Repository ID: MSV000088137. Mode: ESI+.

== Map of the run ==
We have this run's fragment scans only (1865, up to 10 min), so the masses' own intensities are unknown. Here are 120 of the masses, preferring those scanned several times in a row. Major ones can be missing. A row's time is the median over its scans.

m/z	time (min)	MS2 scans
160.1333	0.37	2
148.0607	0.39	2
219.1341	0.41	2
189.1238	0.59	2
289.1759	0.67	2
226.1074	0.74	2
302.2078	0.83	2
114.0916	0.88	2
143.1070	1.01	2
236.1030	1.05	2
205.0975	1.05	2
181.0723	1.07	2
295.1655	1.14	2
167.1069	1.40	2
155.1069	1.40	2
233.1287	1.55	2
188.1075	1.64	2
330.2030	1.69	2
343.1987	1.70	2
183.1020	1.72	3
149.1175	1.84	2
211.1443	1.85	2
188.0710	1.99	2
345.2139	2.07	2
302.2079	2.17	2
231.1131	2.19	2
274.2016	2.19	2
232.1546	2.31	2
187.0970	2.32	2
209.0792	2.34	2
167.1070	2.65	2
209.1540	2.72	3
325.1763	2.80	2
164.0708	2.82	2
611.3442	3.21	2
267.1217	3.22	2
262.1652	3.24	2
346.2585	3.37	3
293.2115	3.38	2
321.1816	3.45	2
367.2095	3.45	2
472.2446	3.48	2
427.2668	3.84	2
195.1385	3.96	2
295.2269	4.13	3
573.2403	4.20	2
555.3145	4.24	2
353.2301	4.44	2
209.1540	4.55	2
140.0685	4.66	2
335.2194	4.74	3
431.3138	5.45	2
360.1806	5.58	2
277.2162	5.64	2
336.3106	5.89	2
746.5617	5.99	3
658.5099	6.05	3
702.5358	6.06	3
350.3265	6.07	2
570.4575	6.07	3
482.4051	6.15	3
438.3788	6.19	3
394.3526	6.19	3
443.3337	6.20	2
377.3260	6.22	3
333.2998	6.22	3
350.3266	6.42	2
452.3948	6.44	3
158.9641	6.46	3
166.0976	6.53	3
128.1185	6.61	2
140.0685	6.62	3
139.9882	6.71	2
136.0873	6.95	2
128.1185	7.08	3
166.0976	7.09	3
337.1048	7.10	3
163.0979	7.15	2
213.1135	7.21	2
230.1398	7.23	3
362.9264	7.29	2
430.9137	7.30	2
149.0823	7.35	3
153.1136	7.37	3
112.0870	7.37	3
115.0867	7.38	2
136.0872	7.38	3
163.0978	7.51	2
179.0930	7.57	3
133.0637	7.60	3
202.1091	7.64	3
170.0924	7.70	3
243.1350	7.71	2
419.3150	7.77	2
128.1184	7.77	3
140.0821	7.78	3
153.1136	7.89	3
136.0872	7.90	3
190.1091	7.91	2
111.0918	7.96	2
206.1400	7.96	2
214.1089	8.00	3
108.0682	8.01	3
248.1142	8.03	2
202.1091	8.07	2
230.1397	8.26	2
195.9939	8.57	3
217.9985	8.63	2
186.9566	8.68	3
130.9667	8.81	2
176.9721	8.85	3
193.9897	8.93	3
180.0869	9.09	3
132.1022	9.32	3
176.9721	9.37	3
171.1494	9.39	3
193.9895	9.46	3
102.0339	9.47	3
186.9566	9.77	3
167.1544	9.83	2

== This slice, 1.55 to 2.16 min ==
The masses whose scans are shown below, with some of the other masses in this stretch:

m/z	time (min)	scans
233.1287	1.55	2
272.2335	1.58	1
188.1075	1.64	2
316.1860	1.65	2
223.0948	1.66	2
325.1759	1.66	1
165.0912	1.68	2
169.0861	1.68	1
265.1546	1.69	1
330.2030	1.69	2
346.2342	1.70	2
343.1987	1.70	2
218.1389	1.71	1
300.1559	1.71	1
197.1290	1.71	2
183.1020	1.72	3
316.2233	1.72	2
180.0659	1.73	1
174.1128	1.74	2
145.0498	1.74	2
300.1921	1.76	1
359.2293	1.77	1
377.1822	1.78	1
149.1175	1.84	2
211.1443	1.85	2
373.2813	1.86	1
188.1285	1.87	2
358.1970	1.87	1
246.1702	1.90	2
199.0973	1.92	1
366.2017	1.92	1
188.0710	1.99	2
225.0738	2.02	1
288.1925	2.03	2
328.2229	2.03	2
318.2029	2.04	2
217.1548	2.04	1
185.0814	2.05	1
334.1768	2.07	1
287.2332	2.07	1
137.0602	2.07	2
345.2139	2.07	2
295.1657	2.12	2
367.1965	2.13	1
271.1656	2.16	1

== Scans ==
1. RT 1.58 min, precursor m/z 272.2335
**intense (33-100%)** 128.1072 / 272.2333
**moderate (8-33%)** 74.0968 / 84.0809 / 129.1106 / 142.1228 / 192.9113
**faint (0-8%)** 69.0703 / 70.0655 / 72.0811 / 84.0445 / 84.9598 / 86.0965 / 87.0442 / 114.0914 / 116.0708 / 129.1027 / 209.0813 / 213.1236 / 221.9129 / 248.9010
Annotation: Best ion formula, uncertain: C14H30N3O2+. Confidence 0.51.
Peak assignments:
70.0655: C4H8N+
72.0811: C4H10N+
74.0968: C4H12N+
84.0445: C4H6NO+
84.0809: C5H10N+
86.0965: C5H12N+
87.0442: C4H7O2+
114.0914: C6H12NO+
116.0708: C5H10NO2+
128.1072: C7H14NO+
129.1027: C6H13N2O+
142.1228: C8H16NO+
272.2333: C14H30N3O2+ precursor

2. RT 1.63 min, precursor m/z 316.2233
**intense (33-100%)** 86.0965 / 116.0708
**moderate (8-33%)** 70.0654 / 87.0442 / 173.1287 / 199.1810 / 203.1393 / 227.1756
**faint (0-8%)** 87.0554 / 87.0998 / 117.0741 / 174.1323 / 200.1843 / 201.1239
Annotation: Likely formula C15H29N3O4 ([M+H]+, ion C15H30N3O4+). Confidence 0.99.
Peak assignments:
70.0654: C4H8N+
86.0965: C5H12N+
87.0442: C4H7O2+
116.0708: C5H10NO2+
173.1287: C8H17N2O2+
199.1810: C11H23N2O+
201.1239: C9H17N2O3+
203.1393: C9H19N2O3+
227.1756: C12H23N2O2+ loss of C3H7NO2

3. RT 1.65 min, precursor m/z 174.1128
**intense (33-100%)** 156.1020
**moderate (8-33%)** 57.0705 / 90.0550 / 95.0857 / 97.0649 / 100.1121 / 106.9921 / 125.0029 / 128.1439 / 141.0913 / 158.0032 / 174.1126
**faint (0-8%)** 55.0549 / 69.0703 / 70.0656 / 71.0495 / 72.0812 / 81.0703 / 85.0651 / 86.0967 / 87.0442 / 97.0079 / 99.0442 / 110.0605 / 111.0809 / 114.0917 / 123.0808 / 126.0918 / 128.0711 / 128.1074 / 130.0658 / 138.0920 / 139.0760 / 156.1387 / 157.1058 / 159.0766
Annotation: Likely formula C8H15NO3 ([M+H]+, ion C8H16NO3+). Confidence 0.77.
Peak assignments:
57.0705: C4H9+
69.0703: C5H9+
70.0656: C4H8N+
81.0703: C6H9+ loss of C2H7NO3
85.0651: C5H9O+ loss of C3H7NO2
86.0967: C5H12N+ loss of C3H4O3
87.0442: C4H7O2+ loss of C4H9NO
90.0550: C3H8NO2+ loss of C5H8O
95.0857: C7H11+ loss of CH5NO3
97.0649: C6H9O+ loss of C2H7NO2
100.1121: C6H14N+ loss of C2H2O3
110.0605: C6H8NO+
111.0809: C7H11O+ loss of CH5NO2
126.0918: C7H12NO+ loss of CH4O2
128.0711: C6H10NO2+ loss of C2H6O
128.1074: C7H14NO+ loss of CH2O2
138.0920: C8H12NO+ loss of 2 H2O
139.0760: C8H11O2+ loss of H2O + NH3
156.1020: C8H14NO2+ loss of H2O
174.1126: C8H16NO3+ precursor

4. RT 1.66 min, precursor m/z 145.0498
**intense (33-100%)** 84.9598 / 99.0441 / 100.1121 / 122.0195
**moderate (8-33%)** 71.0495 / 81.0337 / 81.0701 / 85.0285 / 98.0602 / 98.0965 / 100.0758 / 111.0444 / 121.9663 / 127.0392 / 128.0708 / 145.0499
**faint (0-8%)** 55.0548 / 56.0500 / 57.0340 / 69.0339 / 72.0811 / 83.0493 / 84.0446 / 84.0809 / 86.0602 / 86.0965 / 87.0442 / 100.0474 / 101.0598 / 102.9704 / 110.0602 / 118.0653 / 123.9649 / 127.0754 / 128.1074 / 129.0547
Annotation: The ion is C6H9O4+. May be an in-source fragment. Confidence 1.00.
Peak assignments:
55.0548: C4H7+ loss of C2H2O4
57.0340: C3H5O+ loss of C3H4O3
69.0339: C4H5O+ loss of C2H4O3
71.0495: C4H7O+ loss of C2H2O3
81.0337: C5H5O+ loss of CH2O2 + H2O
83.0493: C5H7O+ loss of CH2O3
85.0285: C4H5O2+ loss of C2H4O2
87.0442: C4H7O2+ loss of C2H2O2
99.0441: C5H7O2+ loss of CH2O2
101.0598: C5H9O2+ loss of CO2
127.0392: C6H7O3+ loss of H2O
145.0499: C6H9O4+ precursor

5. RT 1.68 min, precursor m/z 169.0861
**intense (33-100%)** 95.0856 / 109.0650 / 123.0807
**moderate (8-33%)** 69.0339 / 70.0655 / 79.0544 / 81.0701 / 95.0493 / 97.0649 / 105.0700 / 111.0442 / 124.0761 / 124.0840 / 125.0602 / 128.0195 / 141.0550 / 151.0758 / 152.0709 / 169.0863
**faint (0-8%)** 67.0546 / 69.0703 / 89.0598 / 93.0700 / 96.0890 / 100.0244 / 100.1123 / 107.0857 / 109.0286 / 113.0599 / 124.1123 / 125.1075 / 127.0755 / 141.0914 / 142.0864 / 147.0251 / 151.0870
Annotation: Formula only (level 4): ion C9H13O3+; adduct uncertain.
Peak assignments:
67.0546: C5H7+
69.0339: C4H5O+
69.0703: C5H9+
79.0544: C6H7+ loss of C3H6O3
81.0701: C6H9+ loss of C3H4O3
89.0598: C4H9O2+ loss of C5H4O
93.0700: C7H9+ loss of C2H4O3
95.0493: C6H7O+ loss of C3H6O2
95.0856: C7H11+ loss of C2H2O3
97.0649: C6H9O+ loss of C3H4O2
105.0700: C8H9+ loss of CH2O2 + H2O
107.0857: C8H11+ loss of CH2O3
109.0286: C6H5O2+ loss of C3H8O
109.0650: C7H9O+ loss of C2H4O2
111.0442: C6H7O2+ loss of C3H6O
113.0599: C6H9O2+ loss of C3H4O
123.0807: C8H11O+ loss of CH2O2
125.0602: C7H9O2+ loss of C2H4O
127.0755: C7H11O2+ loss of C2H2O
141.0550: C7H9O3+ loss of C2H4
141.0914: C8H13O2+ loss of CO
151.0758: C9H11O2+ loss of H2O
169.0863: C9H13O3+ precursor

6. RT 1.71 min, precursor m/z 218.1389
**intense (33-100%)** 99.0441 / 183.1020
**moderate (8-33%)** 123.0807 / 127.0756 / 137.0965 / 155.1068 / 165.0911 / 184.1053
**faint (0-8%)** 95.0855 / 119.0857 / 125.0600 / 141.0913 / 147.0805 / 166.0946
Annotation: Likely formula C10H16O4 ([M+NH4]+, ion C10H20NO4+). Confidence 0.99.
Chance of each structure for C10H16O4 [M+NH4]+:
6,9-dioxo-decanoic acid, CC(=O)CCC(=O)CCCCC(=O)O 0.18
something else 0.82
Peak assignments:
99.0441: C5H7O2+
123.0807: C8H11O+
127.0756: C7H11O2+ loss of C3H9NO2
137.0965: C9H13O+
141.0913: C8H13O2+ loss of C2H7NO2
155.1068: C9H15O2+ loss of CH5NO2
165.0911: C10H13O2+ loss of 2 H2O + NH3
183.1020: C10H15O3+ loss of H2O + NH3

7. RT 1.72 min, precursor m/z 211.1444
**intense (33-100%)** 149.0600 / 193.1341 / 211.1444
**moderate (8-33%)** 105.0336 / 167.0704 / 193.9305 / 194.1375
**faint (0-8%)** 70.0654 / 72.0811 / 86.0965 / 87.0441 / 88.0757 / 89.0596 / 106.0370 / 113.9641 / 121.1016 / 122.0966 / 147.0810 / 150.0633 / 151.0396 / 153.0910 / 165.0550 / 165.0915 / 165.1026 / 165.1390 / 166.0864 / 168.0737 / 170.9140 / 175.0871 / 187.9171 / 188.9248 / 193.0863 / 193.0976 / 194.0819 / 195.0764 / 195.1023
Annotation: The ion is C11H19N2O2+. Confidence 0.94.
Peak assignments:
70.0654: C4H8N+
72.0811: C4H10N+
86.0965: C5H12N+
88.0757: C4H10NO+
105.0336: C7H5O+
122.0966: C8H12N+ loss of C3H7NO2
147.0810: C10H11O+
165.1026: C9H13N2O+ loss of C2H6O
165.1390: C10H17N2+ loss of CH2O2
166.0864: C9H12NO2+ loss of C2H7N
193.1341: C11H17N2O+ loss of H2O
211.1444: C11H19N2O2+ precursor

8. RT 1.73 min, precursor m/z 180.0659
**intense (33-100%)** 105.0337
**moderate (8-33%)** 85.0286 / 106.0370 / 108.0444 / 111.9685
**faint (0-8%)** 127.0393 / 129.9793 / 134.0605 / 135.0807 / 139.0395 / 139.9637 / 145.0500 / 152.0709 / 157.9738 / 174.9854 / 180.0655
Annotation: The ion is C9H10NO3+. Confidence 1.00.
Peak assignments:
85.0286: C4H5O2+ loss of C5H5NO
105.0337: C7H5O+ loss of C2H5NO2
108.0444: C6H6NO+ loss of C3H4O2
127.0393: C6H7O3+ loss of C3H3N
152.0709: C8H10NO2+ loss of CO
180.0655: C9H10NO3+ precursor

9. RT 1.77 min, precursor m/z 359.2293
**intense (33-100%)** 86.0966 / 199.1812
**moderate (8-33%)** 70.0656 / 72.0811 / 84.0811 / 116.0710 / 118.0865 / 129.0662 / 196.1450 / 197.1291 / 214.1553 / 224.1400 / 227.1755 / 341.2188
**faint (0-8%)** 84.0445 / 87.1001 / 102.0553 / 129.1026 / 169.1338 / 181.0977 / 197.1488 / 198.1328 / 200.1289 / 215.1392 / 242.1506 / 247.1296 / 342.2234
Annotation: Likely formula C16H30N4O5 ([M+H]+, ion C16H31N4O5+). Confidence 0.98.
Chance of each structure for C16H30N4O5 [M+H]+:
Gln-Leu-Val, CC(C)CC(NC(=O)C(N)CCC(N)=O)C(=O)NC(C(=O)O)C(C)C 0.12
Gln-Ile-Val, CCC(C)C(NC(=O)C(N)CCC(N)=O)C(=O)NC(C(=O)O)C(C)C 0.08
something else 0.80
Peak assignments:
70.0656: C4H8N+
72.0811: C4H10N+
84.0445: C4H6NO+
84.0811: C5H10N+
86.0966: C5H12N+
102.0553: C4H8NO2+
116.0710: C5H10NO2+
118.0865: C5H12NO2+
129.0662: C5H9N2O2+
129.1026: C6H13N2O+
169.1338: C9H17N2O+
196.1450: C10H18N3O+
197.1291: C10H17N2O2+
199.1812: C11H23N2O+
214.1553: C10H20N3O2+
224.1400: C11H18N3O2+
227.1755: C12H23N2O2+
242.1506: C11H20N3O3+
341.2188: C16H29N4O4+ loss of H2O

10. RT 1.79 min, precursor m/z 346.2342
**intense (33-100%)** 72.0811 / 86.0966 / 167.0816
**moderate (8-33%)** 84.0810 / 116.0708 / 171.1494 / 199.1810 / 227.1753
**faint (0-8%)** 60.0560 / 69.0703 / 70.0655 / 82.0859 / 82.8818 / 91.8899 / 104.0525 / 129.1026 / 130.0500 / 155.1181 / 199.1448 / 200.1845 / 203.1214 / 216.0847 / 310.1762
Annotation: Likely formula C16H31N3O5 ([M+H]+, ion C16H32N3O5+). Confidence 0.94. Likely class: Polypeptides.
Peak assignments:
70.0655: C4H8N+
72.0811: C4H10N+
84.0810: C5H10N+
86.0966: C5H12N+
116.0708: C5H10NO2+
129.1026: C6H13N2O+
155.1181: C8H15N2O+
167.0816: C8H11N2O2+
171.1494: C9H19N2O+
199.1448: C10H19N2O2+
199.1810: C11H23N2O+
227.1753: C12H23N2O2+

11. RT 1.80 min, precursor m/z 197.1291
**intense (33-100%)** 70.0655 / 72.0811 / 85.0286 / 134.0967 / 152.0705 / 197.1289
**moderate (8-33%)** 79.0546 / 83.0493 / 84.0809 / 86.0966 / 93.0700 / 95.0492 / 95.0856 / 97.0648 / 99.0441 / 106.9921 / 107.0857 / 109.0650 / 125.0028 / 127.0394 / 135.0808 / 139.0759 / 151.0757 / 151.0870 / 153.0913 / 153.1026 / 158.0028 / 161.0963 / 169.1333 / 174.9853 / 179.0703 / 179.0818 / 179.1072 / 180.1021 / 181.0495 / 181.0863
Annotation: Best ion formula, uncertain: C10H17N2O2+. A better scan would help confirm this. Confidence 0.84.
Peak assignments:
70.0655: C4H8N+
72.0811: C4H10N+
79.0546: C6H7+
83.0493: C5H7O+
84.0809: C5H10N+
85.0286: C4H5O2+
86.0966: C5H12N+
93.0700: C7H9+
95.0492: C6H7O+
95.0856: C7H11+
97.0648: C6H9O+
99.0441: C5H7O2+ loss of C5H10N2
107.0857: C8H11+ loss of C2H6N2O2
109.0650: C7H9O+ loss of C3H8N2O
134.0967: C9H12N+ loss of CH5NO2
135.0808: C9H11O+ loss of CH6N2O
139.0759: C8H11O2+ loss of C2H6N2
151.0757: C9H11O2+ loss of CH6N2
151.0870: C8H11N2O+ loss of C2H6O
152.0705: C8H10NO2+ loss of C2H7N
153.0913: C9H13O2+ loss of CH4N2
153.1026: C8H13N2O+ loss of C2H4O
169.1333: C9H17N2O+ loss of CO
180.1021: C10H14NO2+ loss of NH3
197.1289: C10H17N2O2+ precursor

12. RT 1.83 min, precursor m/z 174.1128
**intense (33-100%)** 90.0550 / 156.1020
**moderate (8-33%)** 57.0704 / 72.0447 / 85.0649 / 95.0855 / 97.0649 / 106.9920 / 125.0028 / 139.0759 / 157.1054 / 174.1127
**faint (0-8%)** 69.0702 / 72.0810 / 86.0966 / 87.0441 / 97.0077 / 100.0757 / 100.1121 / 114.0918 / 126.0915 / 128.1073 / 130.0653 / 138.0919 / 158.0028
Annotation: The ion is C8H16NO3+. Confidence 1.00.
Peak assignments:
57.0704: C4H9+
69.0702: C5H9+
72.0447: C3H6NO+
85.0649: C5H9O+ loss of C3H7NO2
86.0966: C5H12N+ loss of C3H4O3
90.0550: C3H8NO2+ loss of C5H8O
95.0855: C7H11+ loss of CH5NO3
97.0649: C6H9O+ loss of C2H7NO2
100.0757: C5H10NO+ loss of C3H6O2
100.1121: C6H14N+ loss of C2H2O3
114.0918: C6H12NO+ loss of C2H4O2
128.1073: C7H14NO+ loss of CH2O2
138.0919: C8H12NO+ loss of 2 H2O
139.0759: C8H11O2+ loss of H2O + NH3
156.1020: C8H14NO2+ loss of H2O
174.1127: C8H16NO3+ precursor

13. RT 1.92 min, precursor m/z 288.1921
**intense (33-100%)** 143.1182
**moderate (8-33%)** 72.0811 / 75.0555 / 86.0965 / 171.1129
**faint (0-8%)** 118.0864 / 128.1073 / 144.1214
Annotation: Likely formula C13H25N3O4 ([M+H]+, ion C13H26N3O4+). Confidence 0.97.
Chance of each structure for C13H25N3O4 [M+H]+:
Gly-Ile-Val, CCC(C)C(NC(=O)CN)C(=O)NC(C(=O)O)C(C)C 0.23
Gly-Leu-Val, CC(C)CC(NC(=O)CN)C(=O)NC(C(=O)O)C(C)C 0.07
something else 0.70
Peak assignments:
72.0811: C4H10N+
75.0555: C2H7N2O+
86.0965: C5H12N+
118.0864: C5H12NO2+
143.1182: C7H15N2O+
171.1129: C8H15N2O2+

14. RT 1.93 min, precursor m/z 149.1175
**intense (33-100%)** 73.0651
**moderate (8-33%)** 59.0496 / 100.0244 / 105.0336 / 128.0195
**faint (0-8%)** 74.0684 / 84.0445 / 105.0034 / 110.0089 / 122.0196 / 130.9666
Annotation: Likely formula C7H16O3 ([M+H]+, ion C7H17O3+). Confidence 0.98. Likely class: Organooxygen compounds.
Peak assignments:
59.0496: C3H7O+ loss of C4H10O2
73.0651: C4H9O+ loss of C3H8O2

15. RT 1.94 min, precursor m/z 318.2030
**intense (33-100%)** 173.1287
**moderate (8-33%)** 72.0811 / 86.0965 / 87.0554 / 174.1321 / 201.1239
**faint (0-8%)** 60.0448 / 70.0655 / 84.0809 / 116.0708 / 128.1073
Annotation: Likely formula C14H27N3O5 ([M+H]+, ion C14H28N3O5+). Confidence 1.00. Likely class: Carboxylic acids and derivatives.
Chance of each structure for C14H27N3O5 [M+H]+:
Ser-Ile-Val, CCC(C)C(NC(=O)C(N)CO)C(=O)NC(C(=O)O)C(C)C 0.35
Ser-Leu-Val, CC(C)CC(NC(=O)C(N)CO)C(=O)NC(C(=O)O)C(C)C 0.11
something else 0.54
Peak assignments:
60.0448: C2H6NO+
72.0811: C4H10N+
84.0809: C5H10N+
86.0965: C5H12N+
87.0554: C3H7N2O+
128.1073: C7H14NO+
173.1287: C8H17N2O2+
201.1239: C9H17N2O3+

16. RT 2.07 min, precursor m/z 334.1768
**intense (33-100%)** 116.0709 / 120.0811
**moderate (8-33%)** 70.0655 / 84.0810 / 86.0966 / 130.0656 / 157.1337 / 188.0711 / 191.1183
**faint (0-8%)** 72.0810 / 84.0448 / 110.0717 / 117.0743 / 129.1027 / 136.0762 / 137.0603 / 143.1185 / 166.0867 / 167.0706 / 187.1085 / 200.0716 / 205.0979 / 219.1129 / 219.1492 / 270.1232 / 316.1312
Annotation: Best ion formula, uncertain: C17H24N3O4+. Another ion of the same compound would help confirm this. Confidence 0.89.
Peak assignments:
70.0655: C4H8N+
72.0810: C4H10N+
84.0448: C4H6NO+
84.0810: C5H10N+
86.0966: C5H12N+
116.0709: C5H10NO2+
120.0811: C8H10N+
129.1027: C6H13N2O+
130.0656: C9H8N+
136.0762: C8H10NO+
137.0603: C8H9O2+
143.1185: C7H15N2O+
157.1337: C8H17N2O+
166.0867: C9H12NO2+
167.0706: C9H11O3+
187.1085: C8H15N2O3+
188.0711: C11H10NO2+
191.1183: C11H15N2O+
200.0716: C12H10NO2+
205.0979: C11H13N2O2+
219.1129: C12H15N2O2+
219.1492: C13H19N2O+
270.1232: C15H16N3O2+

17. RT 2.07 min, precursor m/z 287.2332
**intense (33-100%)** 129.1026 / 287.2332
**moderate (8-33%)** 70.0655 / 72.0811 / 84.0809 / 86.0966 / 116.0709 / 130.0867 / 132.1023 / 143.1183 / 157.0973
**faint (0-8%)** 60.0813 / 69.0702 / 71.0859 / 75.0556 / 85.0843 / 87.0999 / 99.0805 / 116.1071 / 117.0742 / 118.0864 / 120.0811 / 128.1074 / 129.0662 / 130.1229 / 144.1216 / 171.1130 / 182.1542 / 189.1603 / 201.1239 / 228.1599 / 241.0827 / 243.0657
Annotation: Likely formula C15H30N2O3 ([M+H]+, ion C15H31N2O3+). Confidence 0.81.
Peak assignments:
60.0813: C3H10N+
69.0702: C5H9+
70.0655: C4H8N+
71.0859: C5H11+
72.0811: C4H10N+
75.0556: C2H7N2O+
84.0809: C5H10N+
86.0966: C5H12N+
99.0805: C6H11O+
116.0709: C5H10NO2+
116.1071: C6H14NO+
118.0864: C5H12NO2+
120.0811: C8H10N+
128.1074: C7H14NO+
129.0662: C5H9N2O2+
129.1026: C6H13N2O+
130.0867: C6H12NO2+
132.1023: C6H14NO2+
143.1183: C7H15N2O+
157.0973: C7H13N2O2+
171.1130: C8H15N2O2+
189.1603: C9H21N2O2+ loss of C6H10O
228.1599: C12H22NO3+ loss of C3H9N
287.2332: C15H31N2O3+ precursor

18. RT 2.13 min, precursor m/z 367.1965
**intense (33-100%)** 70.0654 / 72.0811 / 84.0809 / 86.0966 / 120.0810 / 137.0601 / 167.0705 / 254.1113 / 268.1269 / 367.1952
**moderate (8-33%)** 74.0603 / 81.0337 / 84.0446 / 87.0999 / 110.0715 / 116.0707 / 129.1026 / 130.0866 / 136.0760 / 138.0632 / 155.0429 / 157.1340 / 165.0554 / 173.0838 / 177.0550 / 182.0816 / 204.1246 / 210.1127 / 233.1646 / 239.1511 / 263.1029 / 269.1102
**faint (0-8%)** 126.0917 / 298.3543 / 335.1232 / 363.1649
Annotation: Likely formula C15H28N4O5 ([M+Na]+, ion C15H28N4NaO5+). A better scan would help confirm this. Confidence 0.84.
Peak assignments:
70.0654: C4H8N+
72.0811: C4H10N+
74.0603: C3H8NO+
81.0337: C5H5O+
84.0446: C4H6NO+
84.0809: C5H10N+
86.0966: C5H12N+
110.0715: C5H8N3+
116.0707: C5H10NO2+
120.0810: C8H10N+
126.0917: C7H12NO+
129.1026: C6H13N2O+
130.0866: C6H12NO2+
136.0760: C8H10NO+
137.0601: C8H9O2+
155.0429: C4H8N2NaO3+
157.1340: C8H17N2O+
165.0554: C9H9O3+
167.0705: C9H11O3+
173.0838: C11H11NO+•
177.0550: C10H9O3+
182.0816: C9H12NO3+
210.1127: C11H16NO3+
233.1646: C14H21N2O+
239.1511: C11H19N4O2+
254.1113: C9H17N3NaO4+
268.1269: C10H19N3NaO4+ loss of C5H9NO
269.1102: C10H18N2NaO5+ loss of C5H10N2
367.1952: C15H28N4NaO5+ precursor

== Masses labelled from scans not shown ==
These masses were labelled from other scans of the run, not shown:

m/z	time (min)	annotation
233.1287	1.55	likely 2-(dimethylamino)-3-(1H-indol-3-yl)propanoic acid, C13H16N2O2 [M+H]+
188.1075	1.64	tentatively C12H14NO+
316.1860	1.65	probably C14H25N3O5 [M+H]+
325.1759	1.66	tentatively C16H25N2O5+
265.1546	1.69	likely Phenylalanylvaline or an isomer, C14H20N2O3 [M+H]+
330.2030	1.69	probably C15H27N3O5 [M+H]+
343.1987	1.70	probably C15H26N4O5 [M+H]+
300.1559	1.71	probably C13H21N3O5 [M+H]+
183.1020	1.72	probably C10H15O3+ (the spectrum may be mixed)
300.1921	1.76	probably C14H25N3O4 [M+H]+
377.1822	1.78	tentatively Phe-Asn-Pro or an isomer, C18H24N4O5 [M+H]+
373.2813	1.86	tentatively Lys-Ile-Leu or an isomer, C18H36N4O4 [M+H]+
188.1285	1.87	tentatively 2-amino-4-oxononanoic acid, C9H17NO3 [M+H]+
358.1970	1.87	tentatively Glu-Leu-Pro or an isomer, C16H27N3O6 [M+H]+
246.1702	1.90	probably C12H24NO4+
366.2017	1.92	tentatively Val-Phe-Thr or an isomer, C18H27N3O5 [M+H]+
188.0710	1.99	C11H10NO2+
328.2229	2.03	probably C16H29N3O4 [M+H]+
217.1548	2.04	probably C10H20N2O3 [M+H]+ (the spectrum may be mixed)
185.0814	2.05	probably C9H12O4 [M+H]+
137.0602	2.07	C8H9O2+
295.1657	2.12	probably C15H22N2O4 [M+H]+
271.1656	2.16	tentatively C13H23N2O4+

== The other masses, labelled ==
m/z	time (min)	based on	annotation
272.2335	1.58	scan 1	tentatively C14H30N3O2+
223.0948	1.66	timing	probably [M+Na]+ of the molecule that gives 218.1389 (C10H16O4)
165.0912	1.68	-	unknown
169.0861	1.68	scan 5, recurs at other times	C9H13O3+ (perhaps background, or a peak's tail)
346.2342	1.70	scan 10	probably C16H31N3O5 [M+H]+
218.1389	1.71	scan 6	probably C10H16O4 [M+NH4]+
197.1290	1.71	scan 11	tentatively C10H17N2O2+
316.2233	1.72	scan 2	probably C15H29N3O4 [M+H]+
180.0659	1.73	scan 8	C9H10NO3+
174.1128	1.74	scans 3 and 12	probably C8H15NO3 [M+H]+
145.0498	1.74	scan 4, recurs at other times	C6H9O4+ (perhaps background, or a peak's tail)
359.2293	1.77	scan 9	probably C16H30N4O5 [M+H]+
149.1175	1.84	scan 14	probably C7H16O3 [M+H]+
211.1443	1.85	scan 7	C11H19N2O2+
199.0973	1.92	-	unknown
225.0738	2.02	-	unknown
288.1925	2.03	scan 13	probably C13H25N3O4 [M+H]+
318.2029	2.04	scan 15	probably C14H27N3O5 [M+H]+
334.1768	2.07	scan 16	tentatively C17H24N3O4+
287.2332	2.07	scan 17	probably C15H30N2O3 [M+H]+
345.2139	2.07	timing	probably [M+H]+ of the molecule that gives 367.1965 (C15H28N4O5)
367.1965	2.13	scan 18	probably C15H28N4O5 [M+Na]+

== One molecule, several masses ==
- At 1.71 min, 2 masses probably come from one molecule, C10H16O4: 218.1389 [M+NH4]+ and 223.0948 [M+Na]+.
- At 2.13 min, 2 masses probably come from one molecule, C15H28N4O5: 367.1965 [M+Na]+ and 345.2139 [M+H]+.